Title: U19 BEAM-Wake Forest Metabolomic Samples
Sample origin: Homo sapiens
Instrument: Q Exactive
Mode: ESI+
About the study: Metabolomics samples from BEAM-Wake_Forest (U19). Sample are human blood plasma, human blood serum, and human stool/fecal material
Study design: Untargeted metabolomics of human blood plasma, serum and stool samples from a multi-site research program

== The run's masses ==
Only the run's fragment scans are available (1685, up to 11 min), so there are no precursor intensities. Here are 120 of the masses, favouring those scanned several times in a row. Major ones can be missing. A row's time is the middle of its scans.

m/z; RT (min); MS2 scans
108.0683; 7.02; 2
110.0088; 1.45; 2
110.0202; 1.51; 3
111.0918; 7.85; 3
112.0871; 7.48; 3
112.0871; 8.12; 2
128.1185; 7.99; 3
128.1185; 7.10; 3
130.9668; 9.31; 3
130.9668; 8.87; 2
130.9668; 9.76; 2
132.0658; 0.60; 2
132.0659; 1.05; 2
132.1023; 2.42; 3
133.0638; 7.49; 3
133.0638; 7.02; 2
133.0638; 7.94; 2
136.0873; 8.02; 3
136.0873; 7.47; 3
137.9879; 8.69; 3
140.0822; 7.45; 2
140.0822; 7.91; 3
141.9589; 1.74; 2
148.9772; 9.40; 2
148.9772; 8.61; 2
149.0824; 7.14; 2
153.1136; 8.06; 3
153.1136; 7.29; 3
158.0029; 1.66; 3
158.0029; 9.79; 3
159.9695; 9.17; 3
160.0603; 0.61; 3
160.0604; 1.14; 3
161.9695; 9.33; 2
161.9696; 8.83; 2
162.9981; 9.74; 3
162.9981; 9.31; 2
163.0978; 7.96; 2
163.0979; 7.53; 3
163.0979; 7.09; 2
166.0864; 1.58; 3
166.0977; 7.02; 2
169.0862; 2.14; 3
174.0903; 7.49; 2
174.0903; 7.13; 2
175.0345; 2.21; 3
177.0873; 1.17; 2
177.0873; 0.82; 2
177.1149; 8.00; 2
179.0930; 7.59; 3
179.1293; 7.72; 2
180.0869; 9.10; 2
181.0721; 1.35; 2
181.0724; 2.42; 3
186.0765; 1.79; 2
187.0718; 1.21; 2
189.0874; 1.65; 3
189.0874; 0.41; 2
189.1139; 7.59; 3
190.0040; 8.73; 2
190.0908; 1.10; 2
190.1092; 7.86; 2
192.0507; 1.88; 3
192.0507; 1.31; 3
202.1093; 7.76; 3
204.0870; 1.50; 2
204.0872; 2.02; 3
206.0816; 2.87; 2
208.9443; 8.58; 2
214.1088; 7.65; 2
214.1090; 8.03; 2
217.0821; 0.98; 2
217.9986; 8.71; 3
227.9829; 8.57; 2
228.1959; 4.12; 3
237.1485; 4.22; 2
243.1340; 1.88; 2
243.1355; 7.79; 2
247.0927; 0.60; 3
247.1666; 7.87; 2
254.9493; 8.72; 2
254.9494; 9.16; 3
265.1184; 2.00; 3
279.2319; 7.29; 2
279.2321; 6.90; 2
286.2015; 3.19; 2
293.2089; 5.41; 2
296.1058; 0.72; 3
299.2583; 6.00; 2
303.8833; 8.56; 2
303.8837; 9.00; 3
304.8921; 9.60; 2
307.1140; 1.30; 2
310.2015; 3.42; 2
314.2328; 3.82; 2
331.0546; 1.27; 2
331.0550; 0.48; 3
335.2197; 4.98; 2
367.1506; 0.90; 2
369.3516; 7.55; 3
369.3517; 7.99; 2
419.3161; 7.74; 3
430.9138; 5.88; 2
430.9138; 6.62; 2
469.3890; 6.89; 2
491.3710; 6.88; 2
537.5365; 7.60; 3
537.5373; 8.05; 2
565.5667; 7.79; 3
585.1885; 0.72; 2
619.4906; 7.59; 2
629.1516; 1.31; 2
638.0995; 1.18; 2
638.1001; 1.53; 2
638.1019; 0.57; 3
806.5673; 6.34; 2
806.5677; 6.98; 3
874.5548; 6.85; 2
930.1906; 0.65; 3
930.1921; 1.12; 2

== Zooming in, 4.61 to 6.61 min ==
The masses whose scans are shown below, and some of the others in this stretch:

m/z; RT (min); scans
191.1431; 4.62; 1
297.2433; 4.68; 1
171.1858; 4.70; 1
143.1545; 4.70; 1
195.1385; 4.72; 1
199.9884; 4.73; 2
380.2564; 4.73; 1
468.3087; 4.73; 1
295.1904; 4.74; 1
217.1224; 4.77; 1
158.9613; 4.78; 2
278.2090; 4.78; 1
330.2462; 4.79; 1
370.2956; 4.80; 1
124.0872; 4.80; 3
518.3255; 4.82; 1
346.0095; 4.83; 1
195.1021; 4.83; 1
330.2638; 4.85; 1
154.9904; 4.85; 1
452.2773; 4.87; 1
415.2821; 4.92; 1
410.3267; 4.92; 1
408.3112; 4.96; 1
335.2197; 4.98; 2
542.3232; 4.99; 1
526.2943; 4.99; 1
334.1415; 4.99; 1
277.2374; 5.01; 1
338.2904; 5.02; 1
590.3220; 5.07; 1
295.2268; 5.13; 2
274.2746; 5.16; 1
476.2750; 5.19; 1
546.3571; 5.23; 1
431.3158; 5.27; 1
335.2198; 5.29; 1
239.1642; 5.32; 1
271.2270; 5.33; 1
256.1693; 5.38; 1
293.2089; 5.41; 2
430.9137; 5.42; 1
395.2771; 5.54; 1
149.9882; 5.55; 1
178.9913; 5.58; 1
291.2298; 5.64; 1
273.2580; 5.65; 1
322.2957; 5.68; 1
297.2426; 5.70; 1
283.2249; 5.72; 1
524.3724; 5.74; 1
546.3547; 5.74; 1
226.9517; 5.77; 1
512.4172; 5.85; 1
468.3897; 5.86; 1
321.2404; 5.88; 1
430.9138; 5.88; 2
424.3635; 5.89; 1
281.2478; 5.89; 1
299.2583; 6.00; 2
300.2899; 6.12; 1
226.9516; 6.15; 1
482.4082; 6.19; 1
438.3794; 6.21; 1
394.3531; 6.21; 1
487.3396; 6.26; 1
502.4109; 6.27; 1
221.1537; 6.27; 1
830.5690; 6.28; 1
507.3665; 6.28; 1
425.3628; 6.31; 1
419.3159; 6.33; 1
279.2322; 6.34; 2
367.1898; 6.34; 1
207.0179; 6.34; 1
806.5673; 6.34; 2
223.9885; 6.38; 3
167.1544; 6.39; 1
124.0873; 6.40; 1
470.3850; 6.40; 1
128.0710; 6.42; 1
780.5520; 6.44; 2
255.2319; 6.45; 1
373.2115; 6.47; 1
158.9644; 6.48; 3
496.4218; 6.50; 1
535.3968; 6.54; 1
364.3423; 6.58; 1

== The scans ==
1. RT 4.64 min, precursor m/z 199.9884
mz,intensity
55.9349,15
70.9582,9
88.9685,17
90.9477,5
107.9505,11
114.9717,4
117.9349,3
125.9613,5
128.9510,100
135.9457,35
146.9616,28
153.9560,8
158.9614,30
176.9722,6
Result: Reads as inorganic or metal-containing ion.

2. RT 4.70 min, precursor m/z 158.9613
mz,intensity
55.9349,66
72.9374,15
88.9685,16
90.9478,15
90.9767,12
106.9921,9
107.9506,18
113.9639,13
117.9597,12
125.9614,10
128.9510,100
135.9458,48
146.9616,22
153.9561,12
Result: Reads as salt cluster ion.

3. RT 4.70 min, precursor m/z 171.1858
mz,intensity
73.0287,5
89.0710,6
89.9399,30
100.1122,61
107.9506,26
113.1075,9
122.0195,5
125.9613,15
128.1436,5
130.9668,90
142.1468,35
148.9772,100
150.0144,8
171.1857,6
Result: Ion formula C10H23N2+; adduct and structure open. This scan alone may not settle the call. Some main peaks are unassigned, so the spectrum may be mixed.

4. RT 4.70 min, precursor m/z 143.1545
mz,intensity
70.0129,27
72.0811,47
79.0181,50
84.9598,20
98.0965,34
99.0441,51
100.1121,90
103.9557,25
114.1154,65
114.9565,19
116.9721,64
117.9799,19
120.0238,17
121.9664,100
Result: Ion C8H19N2+, likely [M+H]+ of C8H18N2; structure open. Some main peaks are unassigned, so the spectrum may be mixed.

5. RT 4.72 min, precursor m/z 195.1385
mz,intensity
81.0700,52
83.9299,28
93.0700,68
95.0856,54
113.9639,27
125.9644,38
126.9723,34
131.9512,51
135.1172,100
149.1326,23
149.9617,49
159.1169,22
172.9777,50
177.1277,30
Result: Ion C12H19O2+, likely [M+H]+ of C12H18O2; structure open.

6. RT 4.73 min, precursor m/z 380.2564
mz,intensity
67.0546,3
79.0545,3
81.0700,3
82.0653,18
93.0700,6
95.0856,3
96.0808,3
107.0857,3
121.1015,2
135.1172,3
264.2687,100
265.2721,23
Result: Probably SPBP 18:1;O2, C18H38NO5P, as [M+H]+. Some main peaks are unassigned, so the spectrum may be mixed.

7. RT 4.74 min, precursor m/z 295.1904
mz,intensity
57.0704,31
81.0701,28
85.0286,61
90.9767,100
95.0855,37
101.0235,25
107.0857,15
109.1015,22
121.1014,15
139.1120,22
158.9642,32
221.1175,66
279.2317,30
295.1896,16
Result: Best ion formula, uncertain: C17H27O4+.
Annotated peaks: m/z 57.0704 C4H9+; m/z 81.0701 C6H9+; m/z 85.0286 C4H5O2+; m/z 95.0855 C7H11+; m/z 101.0235 C4H5O3+ (loss of C13H22O); m/z 107.0857 C8H11+ (loss of C9H16O4); m/z 109.1015 C8H13+ (loss of C9H14O4); m/z 121.1014 C9H13+ (loss of C8H14O4); m/z 139.1120 C9H15O+ (loss of C8H12O3); m/z 221.1175 C13H17O3+ (loss of C4H10O); m/z 295.1896 C17H27O4+ (precursor)

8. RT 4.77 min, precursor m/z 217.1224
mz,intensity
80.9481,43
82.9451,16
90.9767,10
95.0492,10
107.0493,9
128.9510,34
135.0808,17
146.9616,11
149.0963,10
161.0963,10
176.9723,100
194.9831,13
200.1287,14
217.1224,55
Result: Ion formula C14H17O2+; adduct and structure open. This scan alone may not settle the call. Some main peaks are unassigned, so the spectrum may be mixed.

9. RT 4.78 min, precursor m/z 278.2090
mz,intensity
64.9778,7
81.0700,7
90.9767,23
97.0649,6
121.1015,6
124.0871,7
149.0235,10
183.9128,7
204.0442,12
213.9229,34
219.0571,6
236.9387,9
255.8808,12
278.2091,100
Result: Ion formula C15H29NNaO2+; adduct and structure open. This ion alone may not settle the call.

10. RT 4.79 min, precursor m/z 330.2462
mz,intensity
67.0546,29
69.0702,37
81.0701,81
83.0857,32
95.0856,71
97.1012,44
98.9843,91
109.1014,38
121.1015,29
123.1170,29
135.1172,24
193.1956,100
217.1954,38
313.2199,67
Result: Losses from the precursor: NH3 to 313.2199. Fragments with one fitting formula: 123.1170 C9H15+, 121.1015 C9H13+, 109.1014 C8H13+, 97.1012 C7H13+, 95.0856 C7H11+, 83.0857 C6H11+, 81.0701 C6H9+, 69.0702 C5H9+, 67.0546 C5H7+.

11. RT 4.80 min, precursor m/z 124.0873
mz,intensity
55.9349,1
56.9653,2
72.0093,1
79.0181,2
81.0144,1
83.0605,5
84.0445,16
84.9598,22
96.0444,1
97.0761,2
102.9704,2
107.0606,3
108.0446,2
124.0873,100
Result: Best ion formula, uncertain: C6H10N3+. This spectrum alone may not be enough to confirm it.

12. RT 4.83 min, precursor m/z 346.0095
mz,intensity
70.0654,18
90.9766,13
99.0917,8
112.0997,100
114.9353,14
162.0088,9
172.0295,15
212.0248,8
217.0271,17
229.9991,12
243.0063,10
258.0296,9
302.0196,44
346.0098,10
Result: Reads as iron adduct ion (FeC10H14N2O8+). This scan alone may not settle the call.

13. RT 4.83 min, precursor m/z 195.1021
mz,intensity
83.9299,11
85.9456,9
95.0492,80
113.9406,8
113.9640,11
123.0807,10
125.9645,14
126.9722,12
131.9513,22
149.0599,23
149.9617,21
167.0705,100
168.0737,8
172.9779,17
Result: Ion C11H15O3+, likely [M+H]+ of C11H14O3; structure open.
Annotated peaks: m/z 95.0492 C6H7O+ (loss of C5H8O2); m/z 123.0807 C8H11O+ (loss of C3H4O2); m/z 149.0599 C9H9O2+ (loss of C2H6O); m/z 167.0705 C9H11O3+ (loss of C2H4)

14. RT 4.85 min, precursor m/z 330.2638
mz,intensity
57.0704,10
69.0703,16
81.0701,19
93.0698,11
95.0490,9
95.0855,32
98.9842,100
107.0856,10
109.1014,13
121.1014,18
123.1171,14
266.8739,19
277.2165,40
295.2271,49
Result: Ion C18H36NO4+, likely [M+NH4]+ of C18H32O4; structure open.
Annotated peaks: m/z 57.0704 C4H9+; m/z 69.0703 C5H9+; m/z 81.0701 C6H9+; m/z 93.0698 C7H9+; m/z 95.0490 C6H7O+; m/z 95.0855 C7H11+; m/z 107.0856 C8H11+; m/z 109.1014 C8H13+; m/z 121.1014 C9H13+; m/z 123.1171 C9H15+; m/z 277.2165 C18H29O2+ (loss of 2 H2O + NH3); m/z 295.2271 C18H31O3+ (loss of H2O + NH3)

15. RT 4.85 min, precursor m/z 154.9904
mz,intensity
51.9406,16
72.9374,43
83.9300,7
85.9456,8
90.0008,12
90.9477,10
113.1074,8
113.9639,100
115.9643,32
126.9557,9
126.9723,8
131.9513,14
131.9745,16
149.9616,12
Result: Reads as inorganic or metal-containing ion.

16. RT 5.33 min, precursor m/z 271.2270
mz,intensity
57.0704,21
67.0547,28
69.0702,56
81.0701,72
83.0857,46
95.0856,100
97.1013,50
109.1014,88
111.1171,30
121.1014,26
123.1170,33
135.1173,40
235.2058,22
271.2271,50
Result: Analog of FA 16:1; mass difference +15.9949, +O. (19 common, 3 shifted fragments) Ion C16H31O3+, neutral C16H30O3. Probably an extra oxygen (hydroxylated or oxidized form); the site is not known. Treat the relationship as a lead only.
Annotated peaks: m/z 57.0704 C4H9+; m/z 67.0547 C5H7+; m/z 69.0702 C5H9+; m/z 81.0701 C6H9+ (loss of C10H22O3); m/z 83.0857 C6H11+ (loss of C10H20O3); m/z 95.0856 C7H11+ (loss of C9H20O3); m/z 97.1013 C7H13+ (loss of C9H18O3); m/z 109.1014 C8H13+ (loss of C8H18O3); m/z 111.1171 C8H15+ (loss of C8H16O3); m/z 121.1014 C9H13+; m/z 123.1170 C9H15+ (loss of C7H16O3); m/z 135.1173 C10H15+; m/z 235.2058 C16H27O+ (loss of 2 H2O); m/z 271.2271 C16H31O3+ (precursor)

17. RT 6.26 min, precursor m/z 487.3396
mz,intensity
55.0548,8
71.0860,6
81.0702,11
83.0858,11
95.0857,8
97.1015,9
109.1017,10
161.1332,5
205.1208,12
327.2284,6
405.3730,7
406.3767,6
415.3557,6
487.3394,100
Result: Fragments with one fitting formula: 161.1332 C12H17+, 109.1017 C8H13+, 97.1015 C7H13+, 95.0857 C7H11+, 83.0858 C6H11+, 81.0702 C6H9+, 71.0860 C5H11+.

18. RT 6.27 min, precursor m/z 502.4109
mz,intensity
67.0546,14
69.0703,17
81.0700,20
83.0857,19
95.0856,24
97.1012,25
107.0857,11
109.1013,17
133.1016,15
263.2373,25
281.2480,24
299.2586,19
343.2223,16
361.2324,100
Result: Ion C28H56NO6+, likely [M+NH4]+ of C28H52O6; structure open. This scan alone may not settle the call.
Annotated peaks: m/z 67.0546 C5H7+; m/z 69.0703 C5H9+; m/z 81.0700 C6H9+; m/z 83.0857 C6H11+; m/z 95.0856 C7H11+; m/z 97.1012 C7H13+; m/z 107.0857 C8H11+; m/z 109.1013 C8H13+; m/z 133.1016 C10H13+; m/z 263.2373 C18H31O+; m/z 281.2480 C18H33O2+; m/z 299.2586 C18H35O3+

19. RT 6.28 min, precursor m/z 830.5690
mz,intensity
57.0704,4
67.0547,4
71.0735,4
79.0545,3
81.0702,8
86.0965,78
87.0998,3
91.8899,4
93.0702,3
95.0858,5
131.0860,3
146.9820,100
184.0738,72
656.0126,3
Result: Ion C46H82NNaO8P+, likely [M+Na]+ of C46H82NO8P; structure open. Likely class: Glycerophospholipids.
Annotated peaks: m/z 81.0702 C6H9+; m/z 86.0965 C5H12N+; m/z 95.0858 C7H11+; m/z 146.9820 C2H5NaO4P+

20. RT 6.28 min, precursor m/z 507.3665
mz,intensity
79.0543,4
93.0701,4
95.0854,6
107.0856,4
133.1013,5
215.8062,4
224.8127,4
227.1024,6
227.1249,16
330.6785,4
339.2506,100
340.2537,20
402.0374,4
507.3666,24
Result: Appears at about the same time as scan 18, and the two masses fit one molecule, C28H52O6, as [M+NH4]+ there and [M+Na]+ here. That would make the ion C28H52NaO6+.
Annotated peaks: m/z 79.0543 C6H7+; m/z 93.0701 C7H9+; m/z 95.0854 C7H11+; m/z 133.1013 C10H13+; m/z 227.1249 C10H20NaO4+; m/z 339.2506 C18H36NaO4+ (loss of C10H16O2); m/z 507.3666 C28H52NaO6+ (precursor)

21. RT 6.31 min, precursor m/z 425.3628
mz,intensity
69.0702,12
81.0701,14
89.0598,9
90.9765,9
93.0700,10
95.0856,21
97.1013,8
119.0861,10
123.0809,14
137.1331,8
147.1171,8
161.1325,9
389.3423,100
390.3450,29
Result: Ion C26H49O4+, likely [M+H]+ of C26H48O4; structure open. Likely class: Fatty Acyls.
Annotated peaks: m/z 69.0702 C5H9+; m/z 81.0701 C6H9+; m/z 93.0700 C7H9+; m/z 95.0856 C7H11+; m/z 97.1013 C7H13+; m/z 119.0861 C9H11+; m/z 123.0809 C8H11O+; m/z 137.1331 C10H17+; m/z 147.1171 C11H15+; m/z 161.1325 C12H17+; m/z 389.3423 C26H45O2+ (loss of 2 H2O)

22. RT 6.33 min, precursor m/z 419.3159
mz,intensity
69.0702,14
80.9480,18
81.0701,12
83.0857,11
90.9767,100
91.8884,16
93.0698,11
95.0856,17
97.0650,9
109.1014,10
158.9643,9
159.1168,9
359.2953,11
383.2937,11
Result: Ion formula C26H43O4+; adduct and structure open. Some main peaks are unassigned, so the spectrum may be mixed.

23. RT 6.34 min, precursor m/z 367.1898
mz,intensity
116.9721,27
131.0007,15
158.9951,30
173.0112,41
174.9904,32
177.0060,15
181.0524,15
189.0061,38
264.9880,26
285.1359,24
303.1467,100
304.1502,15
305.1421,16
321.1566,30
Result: Unassigned.

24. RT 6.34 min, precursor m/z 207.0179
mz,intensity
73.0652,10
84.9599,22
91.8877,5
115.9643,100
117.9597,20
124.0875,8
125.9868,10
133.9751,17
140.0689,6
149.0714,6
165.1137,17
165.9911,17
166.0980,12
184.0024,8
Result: Reads as inorganic or metal-containing ion. This scan alone may not settle the call.

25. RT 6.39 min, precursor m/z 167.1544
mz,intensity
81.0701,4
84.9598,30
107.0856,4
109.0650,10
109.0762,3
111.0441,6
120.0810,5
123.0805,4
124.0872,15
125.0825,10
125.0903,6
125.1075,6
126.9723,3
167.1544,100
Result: Best ion formula, uncertain: C10H19N2+. This spectrum alone may not be enough to confirm it.

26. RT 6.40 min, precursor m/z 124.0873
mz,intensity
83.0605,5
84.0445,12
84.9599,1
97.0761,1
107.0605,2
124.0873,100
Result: Ion formula C6H10N3+; adduct and structure open.

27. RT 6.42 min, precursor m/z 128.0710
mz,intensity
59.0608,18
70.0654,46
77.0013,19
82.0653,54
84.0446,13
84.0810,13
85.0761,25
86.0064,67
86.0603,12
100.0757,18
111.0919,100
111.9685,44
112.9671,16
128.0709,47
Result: Best ion formula, uncertain: C6H10NO2+. Some main peaks are unassigned, so the spectrum may be mixed.

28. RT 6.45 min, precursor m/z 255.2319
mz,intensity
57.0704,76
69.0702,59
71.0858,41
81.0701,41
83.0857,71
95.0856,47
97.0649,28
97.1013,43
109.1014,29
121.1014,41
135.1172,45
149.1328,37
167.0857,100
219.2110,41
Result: Ion formula C16H31O2+; adduct and structure open.
Annotated peaks: m/z 57.0704 C4H9+ (loss of C12H22O2); m/z 69.0702 C5H9+ (loss of C11H22O2); m/z 71.0858 C5H11+ (loss of C11H20O2); m/z 81.0701 C6H9+ (loss of C10H22O2); m/z 83.0857 C6H11+ (loss of C10H20O2); m/z 95.0856 C7H11+ (loss of C9H20O2); m/z 97.0649 C6H9O+ (loss of C10H22O); m/z 97.1013 C7H13+ (loss of C9H18O2); m/z 109.1014 C8H13+ (loss of C8H18O2); m/z 121.1014 C9H13+; m/z 135.1172 C10H15+; m/z 219.2110 C16H27+ (loss of 2 H2O)

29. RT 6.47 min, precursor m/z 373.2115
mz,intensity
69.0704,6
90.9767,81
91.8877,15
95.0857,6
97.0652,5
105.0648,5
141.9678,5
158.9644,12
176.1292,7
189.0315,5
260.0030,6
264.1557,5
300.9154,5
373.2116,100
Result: Fragments with one fitting formula: 97.0652 C6H9O+, 95.0857 C7H11+, 69.0704 C5H9+.

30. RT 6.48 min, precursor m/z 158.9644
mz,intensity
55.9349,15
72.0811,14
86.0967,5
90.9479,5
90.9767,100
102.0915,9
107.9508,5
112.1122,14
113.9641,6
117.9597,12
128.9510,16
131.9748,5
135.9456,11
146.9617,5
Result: Reads as salt cluster ion.

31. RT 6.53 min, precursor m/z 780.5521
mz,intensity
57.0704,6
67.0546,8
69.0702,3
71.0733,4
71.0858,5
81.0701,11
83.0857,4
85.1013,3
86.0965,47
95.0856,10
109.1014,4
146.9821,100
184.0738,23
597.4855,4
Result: Best ion formula, uncertain: C44H79NO8P+. Some main peaks are unassigned, so the spectrum may be mixed.

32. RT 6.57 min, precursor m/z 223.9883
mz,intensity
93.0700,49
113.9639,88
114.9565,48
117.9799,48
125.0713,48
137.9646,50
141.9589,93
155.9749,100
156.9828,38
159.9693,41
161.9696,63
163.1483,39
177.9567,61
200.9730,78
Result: Reads as inorganic or metal-containing ion.

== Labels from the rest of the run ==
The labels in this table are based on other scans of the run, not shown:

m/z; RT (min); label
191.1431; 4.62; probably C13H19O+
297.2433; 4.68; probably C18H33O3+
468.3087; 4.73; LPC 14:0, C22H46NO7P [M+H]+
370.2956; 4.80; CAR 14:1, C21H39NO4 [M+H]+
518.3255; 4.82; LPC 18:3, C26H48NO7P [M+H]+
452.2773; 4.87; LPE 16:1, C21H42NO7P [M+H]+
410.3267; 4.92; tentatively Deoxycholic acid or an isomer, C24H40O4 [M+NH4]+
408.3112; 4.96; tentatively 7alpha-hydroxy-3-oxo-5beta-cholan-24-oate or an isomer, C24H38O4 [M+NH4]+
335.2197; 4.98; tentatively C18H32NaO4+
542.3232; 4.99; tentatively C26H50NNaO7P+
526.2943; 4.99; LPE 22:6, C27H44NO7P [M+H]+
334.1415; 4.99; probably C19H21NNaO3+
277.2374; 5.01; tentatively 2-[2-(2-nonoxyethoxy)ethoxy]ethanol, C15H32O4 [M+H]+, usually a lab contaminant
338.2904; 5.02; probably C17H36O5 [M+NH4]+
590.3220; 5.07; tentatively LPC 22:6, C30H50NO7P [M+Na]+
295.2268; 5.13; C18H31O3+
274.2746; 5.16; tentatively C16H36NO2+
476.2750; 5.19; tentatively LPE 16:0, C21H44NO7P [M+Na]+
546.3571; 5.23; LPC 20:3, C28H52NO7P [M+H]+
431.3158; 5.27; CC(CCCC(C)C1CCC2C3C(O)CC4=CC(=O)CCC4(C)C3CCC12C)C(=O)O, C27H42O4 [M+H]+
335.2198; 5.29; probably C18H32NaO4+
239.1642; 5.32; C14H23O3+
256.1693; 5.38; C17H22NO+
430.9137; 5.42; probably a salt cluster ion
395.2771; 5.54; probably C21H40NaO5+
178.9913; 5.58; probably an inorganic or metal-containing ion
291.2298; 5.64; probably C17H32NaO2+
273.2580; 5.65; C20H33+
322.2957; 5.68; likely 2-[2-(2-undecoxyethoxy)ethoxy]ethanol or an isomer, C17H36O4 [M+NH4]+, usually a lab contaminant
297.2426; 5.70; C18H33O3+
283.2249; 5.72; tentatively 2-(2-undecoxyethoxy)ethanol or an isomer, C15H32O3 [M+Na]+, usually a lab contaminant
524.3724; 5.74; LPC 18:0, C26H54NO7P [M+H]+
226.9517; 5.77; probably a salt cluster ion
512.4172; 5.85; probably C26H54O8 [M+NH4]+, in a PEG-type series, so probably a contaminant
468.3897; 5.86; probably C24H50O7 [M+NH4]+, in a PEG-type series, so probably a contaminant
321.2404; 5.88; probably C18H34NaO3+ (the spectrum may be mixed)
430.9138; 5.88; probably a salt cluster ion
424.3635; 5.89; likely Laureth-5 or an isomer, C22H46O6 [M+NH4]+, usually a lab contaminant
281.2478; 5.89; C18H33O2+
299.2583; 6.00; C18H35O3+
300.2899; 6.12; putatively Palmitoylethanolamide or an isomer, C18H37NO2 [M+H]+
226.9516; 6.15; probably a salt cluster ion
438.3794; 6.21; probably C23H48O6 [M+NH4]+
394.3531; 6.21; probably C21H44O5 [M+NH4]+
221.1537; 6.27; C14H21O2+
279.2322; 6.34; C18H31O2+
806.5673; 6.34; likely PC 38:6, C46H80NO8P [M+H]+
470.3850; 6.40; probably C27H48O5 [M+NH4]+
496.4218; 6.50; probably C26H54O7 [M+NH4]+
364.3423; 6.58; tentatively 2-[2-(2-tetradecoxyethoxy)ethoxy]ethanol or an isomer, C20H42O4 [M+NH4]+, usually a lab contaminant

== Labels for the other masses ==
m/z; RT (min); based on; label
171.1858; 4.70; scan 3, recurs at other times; probably C10H23N2+ (the spectrum may be mixed) (perhaps background, or a peak's tail)
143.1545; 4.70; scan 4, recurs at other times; probably C8H18N2 [M+H]+ (the spectrum may be mixed) (perhaps background, or a peak's tail)
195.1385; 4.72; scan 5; probably C12H18O2 [M+H]+
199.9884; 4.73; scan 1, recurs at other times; probably an inorganic or metal-containing ion (perhaps background, or a peak's tail)
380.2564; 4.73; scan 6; likely SPBP 18:1;O2, C18H38NO5P [M+H]+ (the spectrum may be mixed)
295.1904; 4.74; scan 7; tentatively C17H27O4+
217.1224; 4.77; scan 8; probably C14H17O2+ (the spectrum may be mixed)
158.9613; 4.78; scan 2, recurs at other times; probably a salt cluster ion (perhaps background, or a peak's tail)
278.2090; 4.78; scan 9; probably C15H29NNaO2+
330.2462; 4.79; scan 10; unknown
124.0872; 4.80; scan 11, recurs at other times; tentatively C6H10N3+ (perhaps background, or a peak's tail)
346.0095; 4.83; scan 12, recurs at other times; probably an iron adduct ion (perhaps background, or a peak's tail)
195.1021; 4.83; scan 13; probably C11H14O3 [M+H]+
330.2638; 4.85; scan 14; probably C18H32O4 [M+NH4]+
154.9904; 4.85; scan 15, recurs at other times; probably an inorganic or metal-containing ion (perhaps background, or a peak's tail)
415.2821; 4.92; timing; probably [M+Na]+ of the molecule that gives 410.3267 (tentatively Deoxycholic acid or an isomer)
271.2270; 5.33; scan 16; C16H31O3+
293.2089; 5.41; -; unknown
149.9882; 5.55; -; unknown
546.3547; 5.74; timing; probably [M+Na]+ of the molecule that gives 524.3724 (LPC 18:0)
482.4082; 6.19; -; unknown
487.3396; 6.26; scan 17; unknown
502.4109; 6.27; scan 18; probably C28H52O6 [M+NH4]+
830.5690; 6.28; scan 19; probably C46H82NO8P [M+Na]+
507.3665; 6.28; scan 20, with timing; probably [M+Na]+ of the molecule that gives 502.4109 (C28H52O6)
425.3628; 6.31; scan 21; probably C26H48O4 [M+H]+
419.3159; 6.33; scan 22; probably C26H43O4+ (the spectrum may be mixed)
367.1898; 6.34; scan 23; unknown
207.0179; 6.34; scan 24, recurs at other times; probably an inorganic or metal-containing ion (perhaps background, or a peak's tail)
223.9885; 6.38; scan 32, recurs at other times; probably an inorganic or metal-containing ion (perhaps background, or a peak's tail)
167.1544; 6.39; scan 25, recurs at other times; tentatively C10H19N2+ (perhaps background, or a peak's tail)
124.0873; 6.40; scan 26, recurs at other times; probably C6H10N3+ (perhaps background, or a peak's tail)
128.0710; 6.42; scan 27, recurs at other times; tentatively C6H10NO2+ (the spectrum may be mixed) (perhaps background, or a peak's tail)
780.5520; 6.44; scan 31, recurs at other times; tentatively C44H79NO8P+ (the spectrum may be mixed) (perhaps background, or a peak's tail)
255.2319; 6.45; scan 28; C16H31O2+
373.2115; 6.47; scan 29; unknown
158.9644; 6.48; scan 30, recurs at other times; probably a salt cluster ion (perhaps background, or a peak's tail)
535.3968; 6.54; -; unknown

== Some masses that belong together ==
- At 4.92 min, 2 masses probably come from one molecule, tentatively Deoxycholic acid or an isomer (C24H40O4): 410.3267 [M+NH4]+ and 415.2821 [M+Na]+.
- At 5.74 min, 2 masses probably come from one molecule, LPC 18:0 (C26H54NO7P): 524.3724 [M+H]+ and 546.3547 [M+Na]+.
- At 6.27 min, 2 masses probably come from one molecule, C28H52O6: 502.4109 [M+NH4]+ and 507.3665 [M+Na]+.